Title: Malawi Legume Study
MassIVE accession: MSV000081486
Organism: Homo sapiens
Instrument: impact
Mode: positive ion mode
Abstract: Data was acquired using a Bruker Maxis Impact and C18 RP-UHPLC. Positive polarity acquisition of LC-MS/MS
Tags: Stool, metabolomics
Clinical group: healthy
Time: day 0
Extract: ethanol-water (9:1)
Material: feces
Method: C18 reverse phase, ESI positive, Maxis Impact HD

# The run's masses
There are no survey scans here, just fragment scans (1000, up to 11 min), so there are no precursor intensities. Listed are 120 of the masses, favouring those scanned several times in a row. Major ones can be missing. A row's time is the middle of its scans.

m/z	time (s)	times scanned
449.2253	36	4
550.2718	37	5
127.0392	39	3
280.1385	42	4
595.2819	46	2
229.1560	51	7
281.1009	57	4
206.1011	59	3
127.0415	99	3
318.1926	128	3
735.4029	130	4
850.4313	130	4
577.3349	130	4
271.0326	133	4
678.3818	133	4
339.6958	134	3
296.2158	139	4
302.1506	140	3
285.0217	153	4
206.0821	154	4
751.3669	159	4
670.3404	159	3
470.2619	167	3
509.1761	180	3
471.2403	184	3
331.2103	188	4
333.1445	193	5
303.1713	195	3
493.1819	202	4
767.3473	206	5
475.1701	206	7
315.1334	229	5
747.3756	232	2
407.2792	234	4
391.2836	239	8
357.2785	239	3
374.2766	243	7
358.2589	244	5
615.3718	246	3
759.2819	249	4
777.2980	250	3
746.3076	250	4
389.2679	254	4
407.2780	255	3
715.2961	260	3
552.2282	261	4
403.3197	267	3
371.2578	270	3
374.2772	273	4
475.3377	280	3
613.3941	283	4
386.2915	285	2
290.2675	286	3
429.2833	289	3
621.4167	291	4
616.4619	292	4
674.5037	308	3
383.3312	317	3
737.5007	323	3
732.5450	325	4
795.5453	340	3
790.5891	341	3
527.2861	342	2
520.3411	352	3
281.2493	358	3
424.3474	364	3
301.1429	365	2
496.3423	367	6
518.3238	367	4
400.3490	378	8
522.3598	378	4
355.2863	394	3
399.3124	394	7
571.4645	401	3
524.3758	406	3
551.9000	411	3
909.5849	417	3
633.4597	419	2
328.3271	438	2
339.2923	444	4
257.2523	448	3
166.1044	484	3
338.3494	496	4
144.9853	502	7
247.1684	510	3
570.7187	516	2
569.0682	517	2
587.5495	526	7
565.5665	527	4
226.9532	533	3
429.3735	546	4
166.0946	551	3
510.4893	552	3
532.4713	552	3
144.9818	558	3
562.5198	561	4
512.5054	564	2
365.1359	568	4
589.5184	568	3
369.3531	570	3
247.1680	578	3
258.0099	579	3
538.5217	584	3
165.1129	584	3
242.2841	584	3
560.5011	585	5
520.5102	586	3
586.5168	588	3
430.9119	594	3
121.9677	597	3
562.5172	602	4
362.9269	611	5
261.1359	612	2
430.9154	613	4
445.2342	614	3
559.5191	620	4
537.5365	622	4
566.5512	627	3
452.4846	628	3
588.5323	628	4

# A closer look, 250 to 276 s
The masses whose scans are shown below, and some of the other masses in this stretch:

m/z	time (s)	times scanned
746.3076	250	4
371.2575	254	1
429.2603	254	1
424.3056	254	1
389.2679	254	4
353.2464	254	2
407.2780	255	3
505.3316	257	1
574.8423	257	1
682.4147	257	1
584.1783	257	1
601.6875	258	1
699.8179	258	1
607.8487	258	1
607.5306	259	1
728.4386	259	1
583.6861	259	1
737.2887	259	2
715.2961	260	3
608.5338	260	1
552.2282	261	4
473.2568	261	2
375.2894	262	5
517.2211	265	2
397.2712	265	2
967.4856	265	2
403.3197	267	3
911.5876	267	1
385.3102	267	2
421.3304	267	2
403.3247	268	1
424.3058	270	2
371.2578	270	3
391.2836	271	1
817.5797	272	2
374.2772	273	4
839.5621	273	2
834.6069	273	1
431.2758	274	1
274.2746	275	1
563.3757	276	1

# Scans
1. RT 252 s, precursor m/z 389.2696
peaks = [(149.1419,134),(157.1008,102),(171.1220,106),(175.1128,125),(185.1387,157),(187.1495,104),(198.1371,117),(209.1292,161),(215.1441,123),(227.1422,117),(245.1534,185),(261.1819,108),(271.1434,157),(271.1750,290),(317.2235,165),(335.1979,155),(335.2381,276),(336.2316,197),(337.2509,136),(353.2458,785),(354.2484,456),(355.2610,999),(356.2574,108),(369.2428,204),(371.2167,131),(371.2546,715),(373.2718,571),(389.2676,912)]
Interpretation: The ion is C24H37O4+.

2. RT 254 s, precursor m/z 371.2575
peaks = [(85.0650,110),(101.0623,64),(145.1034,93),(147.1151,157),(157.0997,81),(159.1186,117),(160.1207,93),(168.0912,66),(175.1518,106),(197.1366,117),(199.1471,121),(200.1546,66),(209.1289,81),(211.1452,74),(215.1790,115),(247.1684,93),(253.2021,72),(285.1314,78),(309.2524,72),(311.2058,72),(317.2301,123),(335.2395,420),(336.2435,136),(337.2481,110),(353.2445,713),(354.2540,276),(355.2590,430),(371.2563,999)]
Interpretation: Ion formula probably C24H35O3+.

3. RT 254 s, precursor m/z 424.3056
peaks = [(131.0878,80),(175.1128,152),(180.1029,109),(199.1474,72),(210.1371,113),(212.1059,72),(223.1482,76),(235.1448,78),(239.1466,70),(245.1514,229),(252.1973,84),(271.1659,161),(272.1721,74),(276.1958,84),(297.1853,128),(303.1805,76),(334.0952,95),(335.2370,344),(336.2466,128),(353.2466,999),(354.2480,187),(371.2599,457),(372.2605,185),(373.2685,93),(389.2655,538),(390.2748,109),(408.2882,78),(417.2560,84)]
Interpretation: [M+NH4]+ of C24H38O5; probably 7-Ketodeoxycholic acid, CC(CCC(=O)O)C1CCC2C3C(=O)CC4CC(O)CCC4(C)C3CC(O)C12C or a near isomer. (p = 0.79).
Ranked candidates for C24H38O5 [M+NH4]+:
  7-Ketodeoxycholic acid, CC(CCC(=O)O)C1CCC2C3C(=O)CC4CC(O)CCC4(C)C3CC(O)C12C, p=0.44
  none of these, p=0.56
Fragment ions:
  371.2599 = C24H35O3+
  353.2466 = C24H33O2+
  335.2370 = C24H31O+
  276.1958 = C17H26NO2+
  252.1973 = C15H26NO2+
  223.1482 = C17H19+
  199.1474 = C15H19+
  180.1029 = C10H14NO2+
  175.1128 = C12H15O+

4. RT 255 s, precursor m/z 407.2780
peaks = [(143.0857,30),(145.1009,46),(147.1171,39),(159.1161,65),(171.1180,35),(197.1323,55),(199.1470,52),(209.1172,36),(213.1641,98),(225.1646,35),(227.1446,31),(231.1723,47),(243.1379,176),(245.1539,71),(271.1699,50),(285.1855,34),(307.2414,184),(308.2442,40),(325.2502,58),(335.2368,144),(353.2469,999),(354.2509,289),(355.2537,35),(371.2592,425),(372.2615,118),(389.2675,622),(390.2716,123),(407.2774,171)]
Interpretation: Elutes with scan 3, and together they fit one molecule, C24H38O5, as [M+NH4]+ there and [M+H]+ here. From this scan alone: Tentative: 3-alpha-7-beta-12-keto (C24H38O5, [M+H]+), CC(CCC(=O)O)C1CCC2C3C(O)CC4CC(O)CCC4(C)C3CC(=O)C12C, or a close isomer. Ambiguous: 7-Ketodeoxycholic acid (CC(CCC(=O)O)C1CCC2C3C(=O)CC4CC(O)CCC4(C)C3CC(O)C12C) fits too.
Fragment ions:
  407.2774 = precursor
  389.2675 = C24H37O4+
  371.2592 = C24H35O3+
  353.2469 = C24H33O2+
  335.2368 = C24H31O+
  307.2414 = C23H31+
  245.1539 = C16H21O2+
  213.1641 = C16H21+
  209.1172 = C12H17O3+
  199.1470 = C15H19+
  197.1323 = C15H17+
  171.1180 = C13H15+
  159.1161 = C12H15+
  147.1171 = C11H15+
  145.1009 = C11H13+
  143.0857 = C11H11+

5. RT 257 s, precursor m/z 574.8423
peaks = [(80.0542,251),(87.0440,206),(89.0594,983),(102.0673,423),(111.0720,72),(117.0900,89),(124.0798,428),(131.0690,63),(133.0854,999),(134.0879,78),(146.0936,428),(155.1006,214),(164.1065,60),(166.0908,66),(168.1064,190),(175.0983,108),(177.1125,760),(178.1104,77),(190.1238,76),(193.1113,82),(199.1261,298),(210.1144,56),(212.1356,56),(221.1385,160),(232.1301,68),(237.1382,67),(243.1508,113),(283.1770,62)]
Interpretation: By mass alone: 89.0594 C4H9O2+, 87.0440 C4H7O2+.

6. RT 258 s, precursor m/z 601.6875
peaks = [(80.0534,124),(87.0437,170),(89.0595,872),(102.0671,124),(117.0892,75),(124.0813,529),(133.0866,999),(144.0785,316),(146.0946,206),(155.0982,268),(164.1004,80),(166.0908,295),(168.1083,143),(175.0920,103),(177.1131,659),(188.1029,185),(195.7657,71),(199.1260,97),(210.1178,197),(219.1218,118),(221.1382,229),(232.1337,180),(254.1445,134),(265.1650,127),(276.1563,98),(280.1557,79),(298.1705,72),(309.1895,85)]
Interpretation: By mass alone: 89.0595 C4H9O2+, 87.0437 C4H7O2+.

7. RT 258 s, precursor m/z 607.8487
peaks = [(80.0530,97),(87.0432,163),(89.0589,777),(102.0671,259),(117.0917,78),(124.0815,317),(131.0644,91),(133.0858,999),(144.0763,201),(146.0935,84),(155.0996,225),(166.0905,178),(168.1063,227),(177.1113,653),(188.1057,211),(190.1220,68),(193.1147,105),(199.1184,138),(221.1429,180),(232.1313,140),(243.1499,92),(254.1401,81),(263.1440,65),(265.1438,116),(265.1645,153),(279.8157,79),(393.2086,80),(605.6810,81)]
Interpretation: By mass alone: 89.0589 C4H9O2+, 87.0432 C4H7O2+.

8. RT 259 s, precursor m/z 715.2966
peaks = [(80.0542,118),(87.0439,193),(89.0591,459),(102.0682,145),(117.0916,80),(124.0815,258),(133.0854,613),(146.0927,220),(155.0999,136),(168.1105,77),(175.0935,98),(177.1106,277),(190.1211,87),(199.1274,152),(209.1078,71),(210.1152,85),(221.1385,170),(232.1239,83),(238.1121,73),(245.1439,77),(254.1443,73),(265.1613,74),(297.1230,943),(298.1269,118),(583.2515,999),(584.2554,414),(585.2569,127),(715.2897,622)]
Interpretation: Mass differences fit C5H8O4 to 583.2515. By mass alone: 89.0591 C4H9O2+, 87.0439 C4H7O2+.

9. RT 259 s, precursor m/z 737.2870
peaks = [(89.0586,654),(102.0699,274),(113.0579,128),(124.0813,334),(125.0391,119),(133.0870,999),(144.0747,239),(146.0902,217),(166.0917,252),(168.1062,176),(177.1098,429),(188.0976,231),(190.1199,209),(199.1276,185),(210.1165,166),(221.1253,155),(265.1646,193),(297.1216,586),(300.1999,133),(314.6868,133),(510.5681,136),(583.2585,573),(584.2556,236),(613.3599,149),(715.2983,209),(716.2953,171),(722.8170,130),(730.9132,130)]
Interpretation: Ion formula probably C38H42N4NaO10+. This ion alone may not settle the call. (p = 0.64).
Fragment ions:
  300.1999 = C19H26NO2+
  144.0747 = C3H11N3NaO2+
  113.0579 = C4H10NaO2+

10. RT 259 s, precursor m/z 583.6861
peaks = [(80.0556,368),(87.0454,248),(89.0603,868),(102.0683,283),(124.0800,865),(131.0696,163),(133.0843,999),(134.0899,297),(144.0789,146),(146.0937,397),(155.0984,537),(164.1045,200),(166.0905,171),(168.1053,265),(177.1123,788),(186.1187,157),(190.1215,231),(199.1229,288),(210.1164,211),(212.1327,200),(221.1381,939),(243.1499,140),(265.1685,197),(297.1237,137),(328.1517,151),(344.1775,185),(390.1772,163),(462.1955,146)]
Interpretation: By mass alone: 89.0603 C4H9O2+, 87.0454 C4H7O2+.

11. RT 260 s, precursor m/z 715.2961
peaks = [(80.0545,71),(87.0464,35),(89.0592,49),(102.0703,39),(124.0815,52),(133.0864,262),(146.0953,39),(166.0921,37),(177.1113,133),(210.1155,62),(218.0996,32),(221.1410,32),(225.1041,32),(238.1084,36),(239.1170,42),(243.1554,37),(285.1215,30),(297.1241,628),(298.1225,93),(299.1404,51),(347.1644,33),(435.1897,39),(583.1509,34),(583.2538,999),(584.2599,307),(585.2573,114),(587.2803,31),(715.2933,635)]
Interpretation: C38H43N4O10+; most likely C38H42N4O10 as [M+H]+. No structure assigned. This scan alone may not settle the call. (p = 0.81).
Fragment ions:
  715.2933 = precursor
  299.1404 = C17H19N2O3+
  297.1241 = C17H17N2O3+

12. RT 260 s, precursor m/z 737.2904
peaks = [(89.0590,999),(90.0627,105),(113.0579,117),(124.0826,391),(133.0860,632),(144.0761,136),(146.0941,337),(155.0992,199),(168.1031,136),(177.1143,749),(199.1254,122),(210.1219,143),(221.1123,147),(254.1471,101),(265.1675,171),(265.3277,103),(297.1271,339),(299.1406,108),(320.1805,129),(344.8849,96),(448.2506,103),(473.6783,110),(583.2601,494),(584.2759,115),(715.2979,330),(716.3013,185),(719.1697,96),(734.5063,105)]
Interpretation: By mass alone: 144.0761 C5H10N3O2+, 89.0590 C4H9O2+.

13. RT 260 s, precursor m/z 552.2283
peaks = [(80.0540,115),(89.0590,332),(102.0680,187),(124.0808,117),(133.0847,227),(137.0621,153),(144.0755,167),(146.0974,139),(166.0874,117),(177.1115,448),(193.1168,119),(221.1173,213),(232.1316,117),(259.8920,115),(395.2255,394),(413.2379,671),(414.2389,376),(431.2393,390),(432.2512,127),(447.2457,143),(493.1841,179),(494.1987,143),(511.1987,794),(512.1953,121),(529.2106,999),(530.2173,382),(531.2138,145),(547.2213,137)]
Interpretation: By mass alone: 146.0974 C10H12N+, 89.0590 C4H9O2+.

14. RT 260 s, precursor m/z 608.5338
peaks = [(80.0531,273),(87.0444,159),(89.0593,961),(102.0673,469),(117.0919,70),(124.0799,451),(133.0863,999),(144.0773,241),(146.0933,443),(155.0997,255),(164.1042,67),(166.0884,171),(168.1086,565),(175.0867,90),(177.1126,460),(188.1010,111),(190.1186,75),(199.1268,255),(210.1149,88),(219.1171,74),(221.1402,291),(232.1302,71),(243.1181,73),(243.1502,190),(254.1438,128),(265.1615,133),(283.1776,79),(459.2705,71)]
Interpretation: By mass alone: 89.0593 C4H9O2+, 87.0444 C4H7O2+.

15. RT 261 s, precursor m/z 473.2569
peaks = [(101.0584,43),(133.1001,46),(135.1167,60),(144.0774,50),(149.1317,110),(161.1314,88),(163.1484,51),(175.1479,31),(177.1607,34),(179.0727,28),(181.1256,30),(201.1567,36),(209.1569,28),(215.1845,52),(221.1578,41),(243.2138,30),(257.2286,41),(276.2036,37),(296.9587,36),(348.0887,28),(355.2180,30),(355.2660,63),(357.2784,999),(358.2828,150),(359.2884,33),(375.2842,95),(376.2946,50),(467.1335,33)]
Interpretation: The ion is C24H41O7S+. This scan alone may not settle the call. Much of the strong signal is not assigned to this ion.

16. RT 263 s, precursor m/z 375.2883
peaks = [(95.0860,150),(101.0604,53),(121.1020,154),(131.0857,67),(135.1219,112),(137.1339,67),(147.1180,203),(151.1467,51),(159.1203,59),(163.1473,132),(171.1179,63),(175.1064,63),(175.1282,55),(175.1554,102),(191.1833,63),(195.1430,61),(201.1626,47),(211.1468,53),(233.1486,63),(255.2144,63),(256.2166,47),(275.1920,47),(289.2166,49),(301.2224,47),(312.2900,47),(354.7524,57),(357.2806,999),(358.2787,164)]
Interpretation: Ion formula probably C24H39O3+. (p = 0.84). Likely class: Steroids and steroid derivatives.
Fragment ions:
  357.2806 = C24H37O2+
  289.2166 = C19H29O2+
  201.1626 = C15H21+
  171.1179 = C13H15+
  163.1473 = C12H19+
  147.1180 = C11H15+
  137.1339 = C10H17+
  131.0857 = C10H11+
  121.1020 = C9H13+
  101.0604 = C5H9O2+
  95.0860 = C7H11+

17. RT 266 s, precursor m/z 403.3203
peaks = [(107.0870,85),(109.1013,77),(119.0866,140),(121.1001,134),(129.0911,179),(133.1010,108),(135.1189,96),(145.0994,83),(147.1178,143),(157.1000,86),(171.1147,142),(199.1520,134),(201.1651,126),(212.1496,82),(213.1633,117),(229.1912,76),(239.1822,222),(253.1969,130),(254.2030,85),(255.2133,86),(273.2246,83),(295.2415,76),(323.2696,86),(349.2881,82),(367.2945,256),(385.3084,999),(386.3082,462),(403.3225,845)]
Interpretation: Tentatively CC(CCC(O)CCO)C1CCC2C3C(O)CC4CC(O)CCC4(C)C3CC(O)C12C or a related isomer (C26H46O5, [M+H-2H2O]+). (p = 0.63). Likely class: Steroids and steroid derivatives.
Fragment ions:
  403.3225 = precursor
  385.3084 = C26H41O2+
  349.2881 = C26H37+
  273.2246 = C19H29O+
  255.2133 = C19H27+
  213.1633 = C16H21+
  201.1651 = C15H21+
  147.1178 = C11H15+
  135.1189 = C10H15+
  133.1010 = C10H13+
  129.0911 = C7H13O2+
  121.1001 = C9H13+
  119.0866 = C9H11+
  109.1013 = C8H13+
  107.0870 = C8H11+

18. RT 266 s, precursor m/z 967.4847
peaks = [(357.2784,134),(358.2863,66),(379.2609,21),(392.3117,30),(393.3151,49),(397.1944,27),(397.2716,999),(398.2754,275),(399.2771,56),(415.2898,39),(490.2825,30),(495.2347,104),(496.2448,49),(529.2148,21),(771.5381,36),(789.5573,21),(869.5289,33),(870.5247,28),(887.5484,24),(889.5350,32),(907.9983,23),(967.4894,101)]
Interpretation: The ion is C48H80NaO14S2+. (p = 1.00) Likely class: Steroids and steroid derivatives.

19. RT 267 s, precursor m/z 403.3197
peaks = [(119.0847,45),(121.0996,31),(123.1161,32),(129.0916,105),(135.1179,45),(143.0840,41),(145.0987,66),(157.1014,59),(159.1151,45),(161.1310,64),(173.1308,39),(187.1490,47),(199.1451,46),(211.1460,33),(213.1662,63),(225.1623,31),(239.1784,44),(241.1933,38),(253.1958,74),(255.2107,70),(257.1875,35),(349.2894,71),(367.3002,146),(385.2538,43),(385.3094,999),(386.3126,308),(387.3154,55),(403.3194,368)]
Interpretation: Tentatively CC(CCC(O)CCO)C1CCC2C3C(O)CC4CC(O)CCC4(C)C3CC(O)C12C or a related isomer (C26H46O5, [M+H-2H2O]+). (p = 0.65).
Fragment ions:
  403.3194 = precursor
  385.3094 = C26H41O2+
  367.3002 = C26H39O+
  349.2894 = C26H37+
  255.2107 = C19H27+
  213.1662 = C16H21+
  187.1490 = C14H19+
  157.1014 = C12H13+
  135.1179 = C10H15+
  129.0916 = C7H13O2+
  119.0847 = C9H11+

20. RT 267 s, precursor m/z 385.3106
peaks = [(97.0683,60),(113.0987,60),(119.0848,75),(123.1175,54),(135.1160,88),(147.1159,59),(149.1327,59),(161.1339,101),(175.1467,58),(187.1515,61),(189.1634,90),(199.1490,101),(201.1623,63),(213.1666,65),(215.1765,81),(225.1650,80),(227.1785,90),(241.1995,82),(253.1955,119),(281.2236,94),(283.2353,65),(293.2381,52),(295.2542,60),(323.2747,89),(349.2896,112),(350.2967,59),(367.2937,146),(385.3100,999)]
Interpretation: The ion is C26H41O2+. This scan alone may not settle the call. (p = 0.91).
Fragment ions:
  385.3100 = precursor
  349.2896 = C26H37+
  323.2747 = C24H35+
  253.1955 = C19H25+
  227.1785 = C17H23+
  225.1650 = C17H21+
  213.1666 = C16H21+
  199.1490 = C15H19+
  189.1634 = C14H21+
  161.1339 = C12H17+
  149.1327 = C11H17+
  147.1159 = C11H15+
  135.1160 = C10H15+
  123.1175 = C9H15+
  119.0848 = C9H11+

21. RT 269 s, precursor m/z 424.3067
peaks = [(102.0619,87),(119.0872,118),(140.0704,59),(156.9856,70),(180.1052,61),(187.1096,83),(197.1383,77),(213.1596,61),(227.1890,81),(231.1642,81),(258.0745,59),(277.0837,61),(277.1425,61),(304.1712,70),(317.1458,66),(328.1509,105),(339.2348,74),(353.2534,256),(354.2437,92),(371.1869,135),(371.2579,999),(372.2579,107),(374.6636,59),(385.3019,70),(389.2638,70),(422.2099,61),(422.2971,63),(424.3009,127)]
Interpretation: Ion formula probably C24H42NO5+. (p = 0.84). Likely class: Steroids and steroid derivatives.
Ranked candidates for C24H38O5 [M+NH4]+:
  3-alpha-7-beta-12-keto, CC(CCC(=O)O)C1CCC2C3C(O)CC4CC(O)CCC4(C)C3CC(=O)C12C, p=0.11
  7-Ketodeoxycholic acid, CC(CCC(=O)O)C1CCC2C3C(=O)CC4CC(O)CCC4(C)C3CC(O)C12C, p=0.08
  none of these, p=0.81
Fragment ions:
  372.2579 = C23H34NO3+
  371.2579 = C24H35O3+
  354.2437 = C23H32NO2+
  339.2348 = C23H31O2+
  119.0872 = C9H11+

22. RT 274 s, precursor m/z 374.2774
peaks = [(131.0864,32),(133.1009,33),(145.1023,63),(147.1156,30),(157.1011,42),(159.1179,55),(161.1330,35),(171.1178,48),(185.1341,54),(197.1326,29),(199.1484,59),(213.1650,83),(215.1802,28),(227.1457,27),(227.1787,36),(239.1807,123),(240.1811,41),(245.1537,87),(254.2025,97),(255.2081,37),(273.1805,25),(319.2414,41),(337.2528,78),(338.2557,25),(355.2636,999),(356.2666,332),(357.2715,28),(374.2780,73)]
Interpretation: By mass alone: 159.1179 C12H15+, 145.1023 C11H13+.

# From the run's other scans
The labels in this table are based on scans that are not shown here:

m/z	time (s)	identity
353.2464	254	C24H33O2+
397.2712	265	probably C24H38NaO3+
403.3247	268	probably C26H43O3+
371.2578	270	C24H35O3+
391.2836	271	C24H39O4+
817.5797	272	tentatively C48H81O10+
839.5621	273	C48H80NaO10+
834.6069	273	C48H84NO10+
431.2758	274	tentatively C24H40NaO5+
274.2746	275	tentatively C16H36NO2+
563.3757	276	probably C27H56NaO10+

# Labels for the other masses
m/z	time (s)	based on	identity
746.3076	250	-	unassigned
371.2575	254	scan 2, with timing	probably [M+H-2H2O]+ of the molecule that gives 424.3056 (likely 7-Ketodeoxycholic acid or an isomer)
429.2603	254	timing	probably [M+Na]+ of the molecule that gives 424.3056 (likely 7-Ketodeoxycholic acid or an isomer)
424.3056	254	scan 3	likely 7-Ketodeoxycholic acid or an isomer, C24H38O5 [M+NH4]+
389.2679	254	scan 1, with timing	probably [M+H-H2O]+ of the molecule that gives 424.3056 (likely 7-Ketodeoxycholic acid or an isomer)
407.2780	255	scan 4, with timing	tentatively 3-alpha-7-beta-12-keto or an isomer, C24H38O5 [M+H]+, though it may just be [M+H]+ of the molecule that gives 424.3056 (likely 7-Ketodeoxycholic acid or an isomer)
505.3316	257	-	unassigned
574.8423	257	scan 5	unassigned
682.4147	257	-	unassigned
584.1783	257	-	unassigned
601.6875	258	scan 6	unassigned
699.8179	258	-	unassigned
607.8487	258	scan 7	unassigned
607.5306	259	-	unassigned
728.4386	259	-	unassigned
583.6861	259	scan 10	unassigned
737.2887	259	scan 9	tentatively C38H42N4NaO10+
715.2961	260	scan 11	probably C38H42N4O10 [M+H]+
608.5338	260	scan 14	unassigned
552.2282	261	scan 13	unassigned
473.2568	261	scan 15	probably C24H41O7S+ (the spectrum may be mixed)
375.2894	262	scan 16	tentatively C24H39O3+
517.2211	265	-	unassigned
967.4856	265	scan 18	C48H80NaO14S2+
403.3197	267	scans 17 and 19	tentatively CC(CCC(O)CCO)C1CCC2C3C(O)CC4CC(O)CCC4(C)C3CC(O)C12C or an isomer, C26H46O5 [M+H-2H2O]+
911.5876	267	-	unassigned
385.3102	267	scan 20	probably C26H41O2+
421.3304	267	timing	probably [M+H-H2O]+ of the molecule that gives 403.3197 (C26H46O5)
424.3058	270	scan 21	tentatively C24H42NO5+
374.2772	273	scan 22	unassigned

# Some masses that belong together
- At 254 s, 4 masses probably come from one molecule, likely 7-Ketodeoxycholic acid or an isomer (C24H38O5): 424.3056 [M+NH4]+, 429.2603 [M+Na]+, 389.2679 [M+H-H2O]+ and 371.2575 [M+H-2H2O]+.
- At 267 s, 2 masses probably come from one molecule, tentatively CC(CCC(O)CCO)C1CCC2C3C(O)CC4CC(O)CCC4(C)C3CC(O)C12C or an isomer (C26H46O5): 403.3197 [M+H-2H2O]+ and 421.3304 [M+H-H2O]+.